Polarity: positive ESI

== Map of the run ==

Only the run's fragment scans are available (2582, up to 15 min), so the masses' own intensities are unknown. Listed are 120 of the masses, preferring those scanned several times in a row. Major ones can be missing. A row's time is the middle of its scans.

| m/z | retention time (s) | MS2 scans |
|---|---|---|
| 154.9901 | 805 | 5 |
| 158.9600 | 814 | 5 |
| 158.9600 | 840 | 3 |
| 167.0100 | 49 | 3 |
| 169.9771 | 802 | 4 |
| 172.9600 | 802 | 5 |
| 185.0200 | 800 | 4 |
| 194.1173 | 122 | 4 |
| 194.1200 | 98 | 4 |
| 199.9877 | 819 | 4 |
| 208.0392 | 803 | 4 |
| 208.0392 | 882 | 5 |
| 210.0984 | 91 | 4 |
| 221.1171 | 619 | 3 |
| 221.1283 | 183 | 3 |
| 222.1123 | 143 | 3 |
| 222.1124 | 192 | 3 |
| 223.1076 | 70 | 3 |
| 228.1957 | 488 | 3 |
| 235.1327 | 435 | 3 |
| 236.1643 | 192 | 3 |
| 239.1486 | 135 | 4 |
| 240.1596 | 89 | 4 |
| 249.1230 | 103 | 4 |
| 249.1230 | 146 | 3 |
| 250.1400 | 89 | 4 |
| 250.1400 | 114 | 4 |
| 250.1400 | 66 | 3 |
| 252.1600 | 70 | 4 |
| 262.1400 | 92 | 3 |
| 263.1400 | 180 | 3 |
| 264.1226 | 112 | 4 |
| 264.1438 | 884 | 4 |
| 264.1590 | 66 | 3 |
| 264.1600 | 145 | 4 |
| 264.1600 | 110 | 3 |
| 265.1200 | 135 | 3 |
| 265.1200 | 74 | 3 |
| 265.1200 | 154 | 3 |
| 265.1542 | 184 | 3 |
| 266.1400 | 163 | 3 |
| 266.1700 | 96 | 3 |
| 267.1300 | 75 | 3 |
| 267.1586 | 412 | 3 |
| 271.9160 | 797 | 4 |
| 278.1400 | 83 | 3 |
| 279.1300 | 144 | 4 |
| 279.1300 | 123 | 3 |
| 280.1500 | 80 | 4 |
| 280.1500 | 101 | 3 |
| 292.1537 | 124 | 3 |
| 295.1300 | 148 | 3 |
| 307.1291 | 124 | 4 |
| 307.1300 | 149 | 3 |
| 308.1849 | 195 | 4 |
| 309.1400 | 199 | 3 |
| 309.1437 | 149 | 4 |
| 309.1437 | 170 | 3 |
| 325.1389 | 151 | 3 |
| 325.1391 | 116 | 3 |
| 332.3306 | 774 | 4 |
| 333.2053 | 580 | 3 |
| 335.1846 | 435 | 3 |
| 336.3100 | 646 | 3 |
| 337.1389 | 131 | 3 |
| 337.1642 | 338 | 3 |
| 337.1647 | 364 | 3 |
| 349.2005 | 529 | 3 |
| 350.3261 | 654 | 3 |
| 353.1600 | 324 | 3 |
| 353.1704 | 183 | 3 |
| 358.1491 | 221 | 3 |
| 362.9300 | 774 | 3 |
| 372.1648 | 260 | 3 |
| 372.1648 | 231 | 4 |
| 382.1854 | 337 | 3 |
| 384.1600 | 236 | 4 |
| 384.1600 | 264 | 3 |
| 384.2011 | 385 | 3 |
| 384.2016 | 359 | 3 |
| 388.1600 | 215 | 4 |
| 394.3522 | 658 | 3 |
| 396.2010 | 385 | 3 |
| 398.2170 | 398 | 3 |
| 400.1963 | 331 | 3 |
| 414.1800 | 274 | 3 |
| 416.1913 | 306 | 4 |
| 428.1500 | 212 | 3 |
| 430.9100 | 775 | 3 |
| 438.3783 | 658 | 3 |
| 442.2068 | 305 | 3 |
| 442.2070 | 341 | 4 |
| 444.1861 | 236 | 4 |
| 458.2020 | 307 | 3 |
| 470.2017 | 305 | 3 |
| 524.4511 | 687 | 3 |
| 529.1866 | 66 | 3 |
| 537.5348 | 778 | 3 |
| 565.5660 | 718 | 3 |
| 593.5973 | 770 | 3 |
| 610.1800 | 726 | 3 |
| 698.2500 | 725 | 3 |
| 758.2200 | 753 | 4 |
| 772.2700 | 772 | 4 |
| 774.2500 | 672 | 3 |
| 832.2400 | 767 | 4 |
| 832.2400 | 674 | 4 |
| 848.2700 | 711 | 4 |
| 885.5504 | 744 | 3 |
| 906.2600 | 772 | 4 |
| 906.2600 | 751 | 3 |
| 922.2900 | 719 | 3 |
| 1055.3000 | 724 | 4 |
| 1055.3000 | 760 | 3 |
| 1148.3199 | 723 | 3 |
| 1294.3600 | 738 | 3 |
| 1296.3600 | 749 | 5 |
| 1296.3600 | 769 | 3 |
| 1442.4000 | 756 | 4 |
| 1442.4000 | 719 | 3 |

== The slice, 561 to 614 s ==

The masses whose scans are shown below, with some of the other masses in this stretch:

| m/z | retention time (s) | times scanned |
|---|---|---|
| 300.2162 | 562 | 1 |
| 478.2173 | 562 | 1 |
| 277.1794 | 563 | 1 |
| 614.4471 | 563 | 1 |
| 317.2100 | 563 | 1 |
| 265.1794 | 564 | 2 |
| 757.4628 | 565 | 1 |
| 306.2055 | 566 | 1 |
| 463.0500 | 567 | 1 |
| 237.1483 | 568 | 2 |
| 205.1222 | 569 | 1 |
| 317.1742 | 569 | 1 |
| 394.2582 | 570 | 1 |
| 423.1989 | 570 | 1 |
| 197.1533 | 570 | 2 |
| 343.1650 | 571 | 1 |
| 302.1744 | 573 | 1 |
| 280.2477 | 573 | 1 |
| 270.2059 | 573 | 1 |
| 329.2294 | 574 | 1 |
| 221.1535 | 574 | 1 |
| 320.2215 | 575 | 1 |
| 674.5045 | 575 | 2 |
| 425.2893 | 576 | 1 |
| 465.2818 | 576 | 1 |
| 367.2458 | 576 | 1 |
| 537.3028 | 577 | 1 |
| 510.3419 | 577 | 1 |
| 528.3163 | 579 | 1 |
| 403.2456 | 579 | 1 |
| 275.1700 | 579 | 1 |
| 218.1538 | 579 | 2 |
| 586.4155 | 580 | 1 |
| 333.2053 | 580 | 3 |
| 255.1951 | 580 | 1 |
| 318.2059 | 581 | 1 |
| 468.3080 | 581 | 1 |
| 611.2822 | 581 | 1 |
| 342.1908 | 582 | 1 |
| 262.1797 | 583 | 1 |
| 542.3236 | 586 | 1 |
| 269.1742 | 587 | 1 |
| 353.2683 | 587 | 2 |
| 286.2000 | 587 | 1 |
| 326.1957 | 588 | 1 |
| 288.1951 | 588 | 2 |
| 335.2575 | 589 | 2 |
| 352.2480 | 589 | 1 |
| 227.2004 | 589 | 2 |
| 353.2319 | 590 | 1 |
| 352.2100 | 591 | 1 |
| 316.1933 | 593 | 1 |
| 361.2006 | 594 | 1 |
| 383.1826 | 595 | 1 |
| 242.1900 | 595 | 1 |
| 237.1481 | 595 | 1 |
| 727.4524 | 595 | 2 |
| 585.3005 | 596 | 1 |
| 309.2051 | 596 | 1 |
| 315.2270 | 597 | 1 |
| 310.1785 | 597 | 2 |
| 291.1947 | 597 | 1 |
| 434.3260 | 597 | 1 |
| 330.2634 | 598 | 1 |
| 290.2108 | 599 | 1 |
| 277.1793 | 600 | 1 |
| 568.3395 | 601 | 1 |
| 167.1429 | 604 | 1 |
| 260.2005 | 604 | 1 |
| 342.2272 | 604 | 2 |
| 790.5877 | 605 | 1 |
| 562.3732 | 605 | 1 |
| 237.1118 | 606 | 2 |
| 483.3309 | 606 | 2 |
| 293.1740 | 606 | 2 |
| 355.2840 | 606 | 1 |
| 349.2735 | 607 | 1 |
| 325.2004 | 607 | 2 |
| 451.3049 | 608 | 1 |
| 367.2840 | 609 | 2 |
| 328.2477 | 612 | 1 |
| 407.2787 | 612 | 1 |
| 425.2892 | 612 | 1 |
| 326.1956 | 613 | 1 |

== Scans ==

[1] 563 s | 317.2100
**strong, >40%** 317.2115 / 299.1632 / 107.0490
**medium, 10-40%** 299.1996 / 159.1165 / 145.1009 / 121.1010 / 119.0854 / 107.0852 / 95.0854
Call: Composition C20H29O3+; not identified further. Estimated probability 1.00.
Peak formulas, by exact mass:
  m/z 95.0854 C7H11+
  m/z 107.0490 C7H7O+
  m/z 107.0852 C8H11+
  m/z 119.0854 C9H11+ loss of C11H18O3
  m/z 121.1010 C9H13+ loss of C11H16O3
  m/z 145.1009 C11H13+ loss of C9H16O3
  m/z 159.1165 C12H15+ loss of C8H14O3
  m/z 299.1996 C20H27O2+ loss of H2O
  m/z 317.2115 C20H29O3+ precursor

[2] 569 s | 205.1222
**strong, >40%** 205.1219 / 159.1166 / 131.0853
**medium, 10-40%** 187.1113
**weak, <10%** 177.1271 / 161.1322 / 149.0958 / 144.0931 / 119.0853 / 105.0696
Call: Composition C13H17O2+; not identified further. Estimated probability 1.00.
Peak formulas, by exact mass:
  m/z 105.0696 C8H9+ loss of C5H8O2
  m/z 119.0853 C9H11+ loss of C4H6O2
  m/z 131.0853 C10H11+ loss of C3H6O2
  m/z 149.0958 C10H13O+ loss of C3H4O
  m/z 159.1166 C12H15+ loss of CH2O2
  m/z 161.1322 C12H17+ loss of CO2
  m/z 177.1271 C12H17O+ loss of CO
  m/z 187.1113 C13H15O+ loss of H2O
  m/z 205.1219 C13H17O2+ precursor

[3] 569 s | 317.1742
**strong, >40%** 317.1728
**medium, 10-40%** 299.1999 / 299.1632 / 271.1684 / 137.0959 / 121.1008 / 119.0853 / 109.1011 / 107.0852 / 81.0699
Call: Composition C19H25O4+; not identified further. Estimated probability 1.00.
Peak formulas, by exact mass:
  m/z 81.0699 C6H9+
  m/z 107.0852 C8H11+
  m/z 109.1011 C8H13+
  m/z 119.0853 C9H11+ loss of C10H14O4
  m/z 121.1008 C9H13+ loss of C10H12O4
  m/z 137.0959 C9H13O+ loss of C10H12O3
  m/z 271.1684 C18H23O2+ loss of CH2O2
  m/z 299.1632 C19H23O3+ loss of H2O
  m/z 317.1728 C19H25O4+ precursor

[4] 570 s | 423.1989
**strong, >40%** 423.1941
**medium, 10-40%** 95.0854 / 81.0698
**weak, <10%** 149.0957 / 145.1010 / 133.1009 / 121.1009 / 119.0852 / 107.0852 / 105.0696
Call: Small ions: 149.0957 C10H13O+, 145.1010 C11H13+, 133.1009 C10H13+, 121.1009 C9H13+, 119.0852 C9H11+, 107.0852 C8H11+, 105.0696 C8H9+, 95.0854 C7H11+, 81.0698 C6H9+. Candidate ion formulas, none certain: C20H32NaO8+, score 0.14. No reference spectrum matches.

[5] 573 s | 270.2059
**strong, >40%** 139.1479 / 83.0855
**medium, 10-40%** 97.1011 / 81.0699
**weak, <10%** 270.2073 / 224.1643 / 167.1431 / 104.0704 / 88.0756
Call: Composition C15H28NO3+; not identified further. Estimated probability 1.00. Class: Carboxylic acids and derivatives.
Peak formulas, by exact mass:
  m/z 81.0699 C6H9+ loss of C9H19NO3
  m/z 83.0855 C6H11+ loss of C9H17NO3
  m/z 97.1011 C7H13+ loss of C8H15NO3
  m/z 104.0704 C4H10NO2+ loss of C11H18O
  m/z 139.1479 C10H19+ loss of C5H9NO3
  m/z 270.2073 C15H28NO3+ precursor

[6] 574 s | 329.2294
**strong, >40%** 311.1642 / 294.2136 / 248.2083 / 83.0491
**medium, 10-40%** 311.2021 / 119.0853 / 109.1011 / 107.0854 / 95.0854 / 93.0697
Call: Composition C16H34NaO5+; not identified further. Another ion of the same compound would help confirm this.

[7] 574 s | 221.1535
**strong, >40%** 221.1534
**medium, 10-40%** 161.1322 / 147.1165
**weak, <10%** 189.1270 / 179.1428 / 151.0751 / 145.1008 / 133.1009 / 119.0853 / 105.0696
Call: Composition C14H21O2+; not identified further. Estimated probability 1.00.
Peak formulas, by exact mass:
  m/z 105.0696 C8H9+ loss of C6H12O2
  m/z 119.0853 C9H11+ loss of C5H10O2
  m/z 133.1009 C10H13+ loss of C4H8O2
  m/z 145.1008 C11H13+ loss of C3H8O2
  m/z 147.1165 C11H15+ loss of C3H6O2
  m/z 151.0751 C9H11O2+ loss of C5H10
  m/z 161.1322 C12H17+ loss of C2H4O2
  m/z 179.1428 C12H19O+ loss of C2H2O
  m/z 189.1270 C13H17O+ loss of CH4O
  m/z 221.1534 C14H21O2+ precursor

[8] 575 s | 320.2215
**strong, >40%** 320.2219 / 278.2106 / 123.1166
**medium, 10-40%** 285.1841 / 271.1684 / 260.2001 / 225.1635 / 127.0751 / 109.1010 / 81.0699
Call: Composition C19H30NO3+; not identified further. Estimated probability 1.00.
Peak formulas, by exact mass:
  m/z 81.0699 C6H9+
  m/z 109.1010 C8H13+
  m/z 123.1166 C9H15+ loss of C10H15NO3
  m/z 127.0751 C7H11O2+ loss of C12H19NO
  m/z 225.1635 C17H21+
  m/z 260.2001 C17H26NO+ loss of C2H4O2
  m/z 271.1684 C18H23O2+
  m/z 278.2106 C17H28NO2+ loss of C2H2O
  m/z 285.1841 C19H25O2+ loss of H2O + NH3
  m/z 320.2219 C19H30NO3+ precursor

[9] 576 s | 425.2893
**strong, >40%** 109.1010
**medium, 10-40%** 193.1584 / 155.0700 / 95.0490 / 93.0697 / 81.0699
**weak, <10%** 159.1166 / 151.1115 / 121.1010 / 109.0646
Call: Composition C24H41O6+; not identified further. Estimated probability 1.00.
Peak formulas, by exact mass:
  m/z 81.0699 C6H9+
  m/z 93.0697 C7H9+
  m/z 95.0490 C6H7O+
  m/z 109.0646 C7H9O+
  m/z 109.1010 C8H13+
  m/z 121.1010 C9H13+
  m/z 151.1115 C10H15O+
  m/z 155.0700 C8H11O3+
  m/z 159.1166 C12H15+
  m/z 193.1584 C13H21O+

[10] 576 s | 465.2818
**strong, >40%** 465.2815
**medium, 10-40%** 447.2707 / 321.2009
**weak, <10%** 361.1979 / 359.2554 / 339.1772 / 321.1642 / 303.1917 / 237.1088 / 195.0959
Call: C24H42NaO7+; most likely C24H42O7 as [M+Na]+. No structure assigned. Estimated probability 0.99.
Peak formulas, by exact mass:
  m/z 237.1088 C11H18NaO4+
  m/z 303.1917 C17H28NaO3+ loss of C7H14O4
  m/z 339.1772 C16H28NaO6+ loss of C8H14O
  m/z 359.2554 C21H36NaO3+ loss of C3H6O4
  m/z 361.1979 C19H30NaO5+ loss of C5H12O2
  m/z 447.2707 C24H40NaO6+ loss of H2O
  m/z 465.2815 C24H42NaO7+ precursor

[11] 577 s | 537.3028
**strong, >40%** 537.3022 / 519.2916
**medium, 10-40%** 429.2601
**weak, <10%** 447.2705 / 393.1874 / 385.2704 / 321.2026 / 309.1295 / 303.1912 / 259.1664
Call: C27H46NaO9+; most likely C27H46O9 as [M+Na]+. No structure assigned. Estimated probability 0.99.
Peak formulas, by exact mass:
  m/z 309.1295 C14H22NaO6+
  m/z 321.2026 C17H30NaO4+
  m/z 385.2704 C23H38NaO3+ loss of C4H8O6
  m/z 393.1874 C19H30NaO7+ loss of C8H16O2
  m/z 429.2601 C24H38NaO5+ loss of C3H8O4
  m/z 447.2705 C24H40NaO6+ loss of C3H6O3
  m/z 519.2916 C27H44NaO8+ loss of H2O
  m/z 537.3022 C27H46NaO9+ precursor

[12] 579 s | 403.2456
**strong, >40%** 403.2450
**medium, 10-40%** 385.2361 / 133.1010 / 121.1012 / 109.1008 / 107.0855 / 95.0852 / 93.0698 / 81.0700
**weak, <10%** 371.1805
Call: Composition C24H35O5+; not identified further. Estimated probability 1.00.
Peak formulas, by exact mass:
  m/z 81.0700 C6H9+
  m/z 93.0698 C7H9+
  m/z 95.0852 C7H11+
  m/z 107.0855 C8H11+
  m/z 109.1008 C8H13+
  m/z 121.1012 C9H13+
  m/z 133.1010 C10H13+
  m/z 385.2361 C24H33O4+ loss of H2O
  m/z 403.2450 C24H35O5+ precursor

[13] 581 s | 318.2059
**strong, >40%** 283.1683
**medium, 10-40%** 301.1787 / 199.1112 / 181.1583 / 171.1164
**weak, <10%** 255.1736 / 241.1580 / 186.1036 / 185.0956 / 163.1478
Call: Composition C19H28NO3+; not identified further. Estimated probability 1.00.
Peak formulas, by exact mass:
  m/z 163.1478 C12H19+ loss of C7H9NO3
  m/z 171.1164 C13H15+ loss of C6H13NO3
  m/z 181.1583 C12H21O+ loss of C7H7NO2
  m/z 185.0956 C13H13O+ loss of C6H15NO2
  m/z 199.1112 C14H15O+ loss of C5H13NO2
  m/z 241.1580 C17H21O+ loss of C2H7NO2
  m/z 255.1736 C18H23O+ loss of CH5NO2
  m/z 283.1683 C19H23O2+ loss of H2O + NH3
  m/z 301.1787 C19H25O3+ loss of NH3

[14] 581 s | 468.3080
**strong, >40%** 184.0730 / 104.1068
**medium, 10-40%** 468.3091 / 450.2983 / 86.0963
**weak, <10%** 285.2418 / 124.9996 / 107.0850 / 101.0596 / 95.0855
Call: Fragments are those of a lysophosphatidylcholine. Mass fits LPC 14:0, C22H46NO7P, as [M+H]+.
Peak formulas, by exact mass:
  m/z 86.0963 C5H12N+
  m/z 95.0855 C7H11+
  m/z 101.0596 C5H9O2+
  m/z 104.1068 C5H14NO+
  m/z 107.0850 C8H11+
  m/z 124.9996 C2H6O4P+
  m/z 184.0730 C5H15NO4P+
  m/z 285.2418 C17H33O3+ loss of C5H14NO4P
  m/z 450.2983 C22H45NO6P+ loss of H2O
  m/z 468.3091 C22H47NO7P+ precursor

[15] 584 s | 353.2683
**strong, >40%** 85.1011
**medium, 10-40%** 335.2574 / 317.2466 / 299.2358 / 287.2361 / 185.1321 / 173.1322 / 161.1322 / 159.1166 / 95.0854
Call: C21H37O4+; most likely C21H36O4 as [M+H]+. No structure assigned. Estimated probability 0.88.
Peak formulas, by exact mass:
  m/z 85.1011 C6H13+
  m/z 95.0854 C7H11+
  m/z 159.1166 C12H15+
  m/z 161.1322 C12H17+ loss of C9H20O4
  m/z 173.1322 C13H17+
  m/z 185.1321 C14H17+
  m/z 287.2361 C20H31O+
  m/z 299.2358 C21H31O+ loss of 3 H2O
  m/z 317.2466 C21H33O2+ loss of 2 H2O
  m/z 335.2574 C21H35O3+ loss of H2O

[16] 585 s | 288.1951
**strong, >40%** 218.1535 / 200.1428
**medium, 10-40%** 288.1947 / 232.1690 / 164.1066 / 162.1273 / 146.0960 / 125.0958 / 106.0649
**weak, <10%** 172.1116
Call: Composition C18H26NO2+; not identified further. Estimated probability 0.99.
Peak formulas, by exact mass:
  m/z 106.0649 C7H8N+ loss of C11H18O2
  m/z 125.0958 C8H13O+ loss of C10H13NO
  m/z 146.0960 C10H12N+ loss of C8H14O2
  m/z 162.1273 C11H16N+ loss of C7H10O2
  m/z 164.1066 C10H14NO+ loss of C8H12O
  m/z 172.1116 C12H14N+ loss of C6H12O2
  m/z 200.1428 C14H18N+ loss of C4H8O2
  m/z 218.1535 C14H20NO+ loss of C4H6O
  m/z 232.1690 C15H22NO+ loss of C3H4O
  m/z 288.1947 C18H26NO2+ precursor

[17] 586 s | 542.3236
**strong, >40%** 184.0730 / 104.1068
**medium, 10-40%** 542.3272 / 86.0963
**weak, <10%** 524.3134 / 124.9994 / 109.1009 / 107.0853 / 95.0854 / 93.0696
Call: lysophosphatidylcholine; LPC 20:5; C28H48NO7P; [M+H]+.
Peak formulas, by exact mass:
  m/z 86.0963 C5H12N+
  m/z 104.1068 C5H14NO+
  m/z 124.9994 C2H6O4P+
  m/z 184.0730 C5H15NO4P+
  m/z 524.3134 C28H47NO6P+ loss of H2O
  m/z 542.3272 C28H49NO7P+ precursor

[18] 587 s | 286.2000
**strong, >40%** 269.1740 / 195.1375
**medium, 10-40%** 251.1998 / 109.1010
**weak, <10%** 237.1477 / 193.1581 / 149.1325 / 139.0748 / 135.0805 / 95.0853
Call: C15H28NO4+; most likely C15H24O4 as [M+NH4]+. No structure assigned. Estimated probability 0.97.
Peak formulas, by exact mass:
  m/z 95.0853 C7H11+ loss of C8H17NO4
  m/z 109.1010 C8H13+ loss of C7H15NO4
  m/z 135.0805 C9H11O+
  m/z 139.0748 C8H11O2+ loss of C7H17NO2
  m/z 149.1325 C11H17+ loss of C4H11NO4
  m/z 193.1581 C13H21O+ loss of C2H7NO3
  m/z 195.1375 C12H19O2+ loss of C3H9NO2
  m/z 237.1477 C14H21O3+
  m/z 269.1740 C15H25O4+ loss of NH3

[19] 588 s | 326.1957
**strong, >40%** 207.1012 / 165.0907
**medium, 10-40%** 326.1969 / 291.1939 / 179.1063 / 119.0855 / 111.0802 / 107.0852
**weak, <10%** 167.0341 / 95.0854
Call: Composition C17H28NO5+; not identified further. Estimated probability 0.92.
Peak formulas, by exact mass:
  m/z 95.0854 C7H11+
  m/z 107.0852 C8H11+
  m/z 111.0802 C7H11O+
  m/z 119.0855 C9H11+
  m/z 165.0907 C10H13O2+ loss of C7H15NO3
  m/z 167.0341 C8H7O4+ loss of C9H21NO
  m/z 179.1063 C11H15O2+ loss of C6H13NO3
  m/z 207.1012 C12H15O3+ loss of C5H13NO2
  m/z 326.1969 C17H28NO5+ precursor

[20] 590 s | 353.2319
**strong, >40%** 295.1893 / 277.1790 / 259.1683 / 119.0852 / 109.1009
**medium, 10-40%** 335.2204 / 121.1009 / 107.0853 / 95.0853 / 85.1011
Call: Composition C20H33O5+; not identified further. Estimated probability 1.00.
Peak formulas, by exact mass:
  m/z 85.1011 C6H13+
  m/z 95.0853 C7H11+
  m/z 107.0853 C8H11+
  m/z 109.1009 C8H13+
  m/z 119.0852 C9H11+
  m/z 121.1009 C9H13+
  m/z 259.1683 C17H23O2+
  m/z 277.1790 C17H25O3+ loss of C3H8O2
  m/z 295.1893 C17H27O4+ loss of C3H6O
  m/z 335.2204 C20H31O4+ loss of H2O

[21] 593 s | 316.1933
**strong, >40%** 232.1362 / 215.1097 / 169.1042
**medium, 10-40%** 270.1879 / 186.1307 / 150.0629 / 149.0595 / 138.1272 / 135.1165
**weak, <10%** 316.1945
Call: C16H30NO3S+; most likely C16H29NO3S as [M+H]+. No structure assigned. Estimated probability 0.93.
Peak formulas, by exact mass:
  m/z 135.1165 C10H15+ loss of C6H15NO3S
  m/z 138.1272 C9H16N+ loss of C7H14O3S
  m/z 149.0595 C9H9O2+
  m/z 169.1042 C10H17S+ loss of C6H13NO3
  m/z 186.1307 C10H20NS+ loss of C6H10O3
  m/z 215.1097 C11H19O2S+ loss of C5H11NO
  m/z 232.1362 C11H22NO2S+ loss of C5H8O
  m/z 270.1879 C15H28NOS+ loss of CH2O2
  m/z 316.1945 C16H30NO3S+ precursor

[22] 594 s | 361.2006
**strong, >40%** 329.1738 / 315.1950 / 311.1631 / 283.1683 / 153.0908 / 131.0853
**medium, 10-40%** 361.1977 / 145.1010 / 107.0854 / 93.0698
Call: Composition C21H29O5+; not identified further. Estimated probability 1.00.
Peak formulas, by exact mass:
  m/z 93.0698 C7H9+
  m/z 107.0854 C8H11+
  m/z 131.0853 C10H11+
  m/z 145.1010 C11H13+
  m/z 153.0908 C9H13O2+
  m/z 283.1683 C19H23O2+ loss of C2H6O3
  m/z 311.1631 C20H23O3+
  m/z 315.1950 C20H27O3+ loss of CH2O2
  m/z 329.1738 C20H25O4+ loss of CH4O
  m/z 361.1977 C21H29O5+ precursor

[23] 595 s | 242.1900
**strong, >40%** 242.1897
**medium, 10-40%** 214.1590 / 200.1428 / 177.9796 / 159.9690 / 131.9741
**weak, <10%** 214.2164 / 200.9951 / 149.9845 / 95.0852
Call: Composition C17H24N+; not identified further. A better scan would help confirm this.

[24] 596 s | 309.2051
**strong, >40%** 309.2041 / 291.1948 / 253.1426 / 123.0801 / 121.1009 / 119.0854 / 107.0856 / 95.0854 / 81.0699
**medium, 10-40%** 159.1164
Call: Best ion formula, uncertain: C18H29O4+. Estimated probability 0.81.
Peak formulas, by exact mass:
  m/z 81.0699 C6H9+
  m/z 95.0854 C7H11+
  m/z 107.0856 C8H11+
  m/z 119.0854 C9H11+ loss of C9H18O4
  m/z 121.1009 C9H13+ loss of C9H16O4
  m/z 123.0801 C8H11O+ loss of C10H18O3
  m/z 159.1164 C12H15+ loss of C6H14O4
  m/z 253.1426 C14H21O4+ loss of C4H8
  m/z 291.1948 C18H27O3+ loss of H2O
  m/z 309.2041 C18H29O4+ precursor

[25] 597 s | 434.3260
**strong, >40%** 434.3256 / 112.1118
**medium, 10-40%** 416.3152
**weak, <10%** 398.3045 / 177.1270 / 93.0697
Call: Composition C26H44NO4+; not identified further. Estimated probability 1.00. Class: Steroids and steroid derivatives.
Peak formulas, by exact mass:
  m/z 112.1118 C7H14N+
  m/z 416.3152 C26H42NO3+ loss of H2O
  m/z 434.3256 C26H44NO4+ precursor

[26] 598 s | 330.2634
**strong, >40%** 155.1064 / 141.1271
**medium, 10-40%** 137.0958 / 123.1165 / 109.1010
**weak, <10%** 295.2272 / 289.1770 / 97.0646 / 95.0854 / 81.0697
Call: C18H36NO4+; most likely C18H32O4 as [M+NH4]+. No structure assigned. Estimated probability 0.99. Class: Fatty Acyls.
Peak formulas, by exact mass:
  m/z 95.0854 C7H11+
  m/z 97.0646 C6H9O+
  m/z 109.1010 C8H13+
  m/z 123.1165 C9H15+
  m/z 137.0958 C9H13O+
  m/z 141.1271 C9H17O+ loss of C9H19NO3
  m/z 155.1064 C9H15O2+ loss of C9H21NO2
  m/z 295.2272 C18H31O3+ loss of H2O + NH3

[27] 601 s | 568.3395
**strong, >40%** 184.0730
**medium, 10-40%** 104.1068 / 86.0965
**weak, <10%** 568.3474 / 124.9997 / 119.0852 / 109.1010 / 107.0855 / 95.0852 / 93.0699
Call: Level 3: LPC 22:6 | C30H50NO7P | [M+H]+.
Peak formulas, by exact mass:
  m/z 86.0965 C5H12N+
  m/z 104.1068 C5H14NO+
  m/z 107.0855 C8H11+
  m/z 109.1010 C8H13+
  m/z 119.0852 C9H11+
  m/z 124.9997 C2H6O4P+
  m/z 184.0730 C5H15NO4P+

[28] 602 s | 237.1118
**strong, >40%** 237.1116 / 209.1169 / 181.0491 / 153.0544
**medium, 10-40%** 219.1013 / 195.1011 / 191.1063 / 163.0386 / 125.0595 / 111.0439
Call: Composition C13H17O4+; not identified further. Estimated probability 0.99.
Peak formulas, by exact mass:
  m/z 111.0439 C6H7O2+ loss of C7H10O2
  m/z 125.0595 C7H9O2+ loss of C6H8O2
  m/z 153.0544 C8H9O3+ loss of C5H8O
  m/z 163.0386 C9H7O3+ loss of C4H10O
  m/z 181.0491 C9H9O4+ loss of C4H8
  m/z 191.1063 C12H15O2+ loss of CH2O2
  m/z 195.1011 C11H15O3+ loss of C2H2O
  m/z 209.1169 C12H17O3+ loss of CO
  m/z 219.1013 C13H15O3+ loss of H2O
  m/z 237.1116 C13H17O4+ precursor

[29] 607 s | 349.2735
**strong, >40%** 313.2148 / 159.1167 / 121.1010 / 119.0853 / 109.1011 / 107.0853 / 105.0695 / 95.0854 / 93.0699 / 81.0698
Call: Composition C22H37O3+; not identified further. Estimated probability 1.00.
Peak formulas, by exact mass:
  m/z 81.0698 C6H9+
  m/z 93.0699 C7H9+
  m/z 95.0854 C7H11+
  m/z 105.0695 C8H9+
  m/z 107.0853 C8H11+
  m/z 109.1011 C8H13+
  m/z 119.0853 C9H11+
  m/z 121.1010 C9H13+
  m/z 159.1167 C12H15+ loss of C10H22O3

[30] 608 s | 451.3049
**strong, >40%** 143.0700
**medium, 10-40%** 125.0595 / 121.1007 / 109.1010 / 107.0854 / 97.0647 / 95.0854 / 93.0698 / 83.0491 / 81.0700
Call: Composition C26H43O6+; not identified further. Estimated probability 0.97.
Peak formulas, by exact mass:
  m/z 81.0700 C6H9+
  m/z 83.0491 C5H7O+
  m/z 93.0698 C7H9+
  m/z 95.0854 C7H11+
  m/z 97.0647 C6H9O+
  m/z 107.0854 C8H11+
  m/z 109.1010 C8H13+
  m/z 121.1007 C9H13+
  m/z 125.0595 C7H9O2+
  m/z 143.0700 C7H11O3+

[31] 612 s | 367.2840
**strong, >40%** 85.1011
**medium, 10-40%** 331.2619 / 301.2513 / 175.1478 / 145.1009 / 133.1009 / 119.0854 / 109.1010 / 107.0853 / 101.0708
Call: Composition C22H39O4+; not identified further. Estimated probability 1.00.
Peak formulas, by exact mass:
  m/z 85.1011 C6H13+
  m/z 107.0853 C8H11+
  m/z 109.1010 C8H13+
  m/z 119.0854 C9H11+
  m/z 133.1009 C10H13+
  m/z 145.1009 C11H13+
  m/z 175.1478 C13H19+ loss of C9H20O4
  m/z 301.2513 C21H33O+
  m/z 331.2619 C22H35O2+ loss of 2 H2O

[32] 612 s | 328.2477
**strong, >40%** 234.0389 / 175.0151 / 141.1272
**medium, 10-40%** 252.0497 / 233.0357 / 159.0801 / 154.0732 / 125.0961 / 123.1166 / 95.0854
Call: C18H34NO4+; most likely C18H30O4 as [M+NH4]+. No structure assigned. Estimated probability 0.97.
Peak formulas, by exact mass:
  m/z 95.0854 C7H11+
  m/z 123.1166 C9H15+
  m/z 125.0961 C8H13O+
  m/z 141.1272 C9H17O+ loss of C9H17NO3
  m/z 159.0801 C11H11O+

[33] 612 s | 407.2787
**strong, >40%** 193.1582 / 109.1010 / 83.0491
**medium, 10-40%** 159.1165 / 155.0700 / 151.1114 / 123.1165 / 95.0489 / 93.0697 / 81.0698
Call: Composition C24H39O5+; not identified further. Estimated probability 1.00.
Peak formulas, by exact mass:
  m/z 81.0698 C6H9+
  m/z 83.0491 C5H7O+
  m/z 93.0697 C7H9+
  m/z 95.0489 C6H7O+
  m/z 109.1010 C8H13+
  m/z 123.1165 C9H15+
  m/z 151.1114 C10H15O+
  m/z 155.0700 C8H11O3+
  m/z 159.1165 C12H15+
  m/z 193.1582 C13H21O+

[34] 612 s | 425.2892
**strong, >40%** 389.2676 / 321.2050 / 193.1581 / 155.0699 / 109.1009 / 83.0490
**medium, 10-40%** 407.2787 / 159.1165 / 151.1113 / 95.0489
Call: Composition C24H41O6+; not identified further. Estimated probability 1.00.
Peak formulas, by exact mass:
  m/z 83.0490 C5H7O+
  m/z 95.0489 C6H7O+
  m/z 109.1009 C8H13+
  m/z 151.1113 C10H15O+
  m/z 155.0699 C8H11O3+
  m/z 159.1165 C12H15+
  m/z 193.1581 C13H21O+
  m/z 321.2050 C19H29O4+ loss of C5H12O2
  m/z 389.2676 C24H37O4+ loss of 2 H2O
  m/z 407.2787 C24H39O5+ loss of H2O

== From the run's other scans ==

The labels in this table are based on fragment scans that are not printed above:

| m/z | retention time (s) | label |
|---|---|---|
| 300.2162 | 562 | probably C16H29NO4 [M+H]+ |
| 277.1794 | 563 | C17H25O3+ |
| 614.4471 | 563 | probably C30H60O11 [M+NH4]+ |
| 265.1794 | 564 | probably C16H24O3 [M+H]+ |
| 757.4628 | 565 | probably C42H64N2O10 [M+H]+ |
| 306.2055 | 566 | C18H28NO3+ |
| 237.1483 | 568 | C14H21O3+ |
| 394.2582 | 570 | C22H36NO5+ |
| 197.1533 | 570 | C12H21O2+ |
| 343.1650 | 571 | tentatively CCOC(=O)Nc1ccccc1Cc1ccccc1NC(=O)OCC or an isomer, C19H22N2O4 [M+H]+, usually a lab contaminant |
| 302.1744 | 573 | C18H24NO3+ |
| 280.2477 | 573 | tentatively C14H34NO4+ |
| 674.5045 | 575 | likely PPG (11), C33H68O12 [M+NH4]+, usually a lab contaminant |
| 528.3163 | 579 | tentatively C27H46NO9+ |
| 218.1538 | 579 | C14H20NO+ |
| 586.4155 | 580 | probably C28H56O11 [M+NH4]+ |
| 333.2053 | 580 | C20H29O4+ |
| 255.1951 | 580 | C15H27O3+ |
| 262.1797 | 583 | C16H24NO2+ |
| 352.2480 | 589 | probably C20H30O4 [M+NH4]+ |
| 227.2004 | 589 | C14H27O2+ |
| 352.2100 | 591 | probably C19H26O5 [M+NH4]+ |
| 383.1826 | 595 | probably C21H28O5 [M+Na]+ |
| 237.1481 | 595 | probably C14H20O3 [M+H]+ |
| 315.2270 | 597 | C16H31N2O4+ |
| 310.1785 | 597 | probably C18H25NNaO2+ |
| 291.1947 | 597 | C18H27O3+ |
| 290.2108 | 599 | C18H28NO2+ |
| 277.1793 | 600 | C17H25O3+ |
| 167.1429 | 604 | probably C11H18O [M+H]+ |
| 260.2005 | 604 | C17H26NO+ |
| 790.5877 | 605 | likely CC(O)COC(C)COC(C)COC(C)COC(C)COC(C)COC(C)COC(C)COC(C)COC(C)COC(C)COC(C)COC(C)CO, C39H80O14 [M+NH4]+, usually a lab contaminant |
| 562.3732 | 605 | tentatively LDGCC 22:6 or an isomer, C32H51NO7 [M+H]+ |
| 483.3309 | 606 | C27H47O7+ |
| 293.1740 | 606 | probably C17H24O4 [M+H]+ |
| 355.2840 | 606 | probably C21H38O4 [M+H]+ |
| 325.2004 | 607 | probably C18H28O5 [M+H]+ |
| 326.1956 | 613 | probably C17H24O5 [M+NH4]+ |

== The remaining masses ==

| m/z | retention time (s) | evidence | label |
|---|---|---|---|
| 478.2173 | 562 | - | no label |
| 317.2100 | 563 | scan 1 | C20H29O3+ |
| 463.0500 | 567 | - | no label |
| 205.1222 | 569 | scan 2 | C13H17O2+ |
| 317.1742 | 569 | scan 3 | C19H25O4+ |
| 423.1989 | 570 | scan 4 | no label |
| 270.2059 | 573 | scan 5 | C15H28NO3+ |
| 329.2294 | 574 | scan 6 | probably C16H34NaO5+ |
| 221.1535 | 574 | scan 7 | C14H21O2+ |
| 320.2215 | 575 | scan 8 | C19H30NO3+ |
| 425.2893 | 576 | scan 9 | C24H41O6+ |
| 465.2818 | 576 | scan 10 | probably C24H42O7 [M+Na]+ |
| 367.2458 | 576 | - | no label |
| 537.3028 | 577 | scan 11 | probably C27H46O9 [M+Na]+ |
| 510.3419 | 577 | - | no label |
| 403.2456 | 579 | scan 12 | C24H35O5+ |
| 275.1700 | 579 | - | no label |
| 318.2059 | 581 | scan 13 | C19H28NO3+ |
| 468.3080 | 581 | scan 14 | LPC 14:0, C22H46NO7P [M+H]+ |
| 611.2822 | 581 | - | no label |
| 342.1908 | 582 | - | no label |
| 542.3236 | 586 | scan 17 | LPC 20:5, C28H48NO7P [M+H]+ |
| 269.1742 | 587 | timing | probably [M+H]+ of the molecule that gives 286.2000 (C15H24O4) |
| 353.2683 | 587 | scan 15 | probably C21H36O4 [M+H]+ |
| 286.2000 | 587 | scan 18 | probably C15H24O4 [M+NH4]+ |
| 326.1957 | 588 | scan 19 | C17H28NO5+ |
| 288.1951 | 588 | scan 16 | C18H26NO2+ |
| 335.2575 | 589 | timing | probably [M+H-H2O]+ of the molecule that gives 353.2683 (C21H36O4) |
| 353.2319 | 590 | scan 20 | C20H33O5+ |
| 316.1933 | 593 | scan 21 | probably C16H29NO3S [M+H]+ |
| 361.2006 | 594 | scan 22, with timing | probably [M+H]+ of the molecule that gives 383.1826 (C21H28O5) |
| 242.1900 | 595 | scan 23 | probably C17H24N+ |
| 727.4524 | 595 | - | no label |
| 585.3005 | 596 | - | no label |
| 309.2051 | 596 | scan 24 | tentatively C18H29O4+ |
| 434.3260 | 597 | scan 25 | C26H44NO4+ |
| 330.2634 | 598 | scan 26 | probably C18H32O4 [M+NH4]+ |
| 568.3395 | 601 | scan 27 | LPC 22:6, C30H50NO7P [M+H]+ |
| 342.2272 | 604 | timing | probably [M+NH4]+ of the molecule that gives 325.2004 (C18H28O5) |
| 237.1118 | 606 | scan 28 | C13H17O4+ |
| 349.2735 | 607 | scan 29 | C22H37O3+ |
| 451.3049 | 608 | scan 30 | C26H43O6+ |
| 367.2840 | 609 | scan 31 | C22H39O4+ |
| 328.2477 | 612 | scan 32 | probably C18H30O4 [M+NH4]+ |
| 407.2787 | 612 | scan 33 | C24H39O5+ |
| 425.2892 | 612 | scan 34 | C24H41O6+ |

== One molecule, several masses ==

- At 587 s, 2 masses probably come from one molecule, C21H36O4: 353.2683 [M+H]+ and 335.2575 [M+H-H2O]+.
- At 587 s, 2 masses probably come from one molecule, C15H24O4: 286.2000 [M+NH4]+ and 269.1742 [M+H]+.
- At 595 s, 2 masses probably come from one molecule, C21H28O5: 383.1826 [M+Na]+ and 361.2006 [M+H]+.
- At 607 s, 2 masses probably come from one molecule, C18H28O5: 325.2004 [M+H]+ and 342.2272 [M+NH4]+.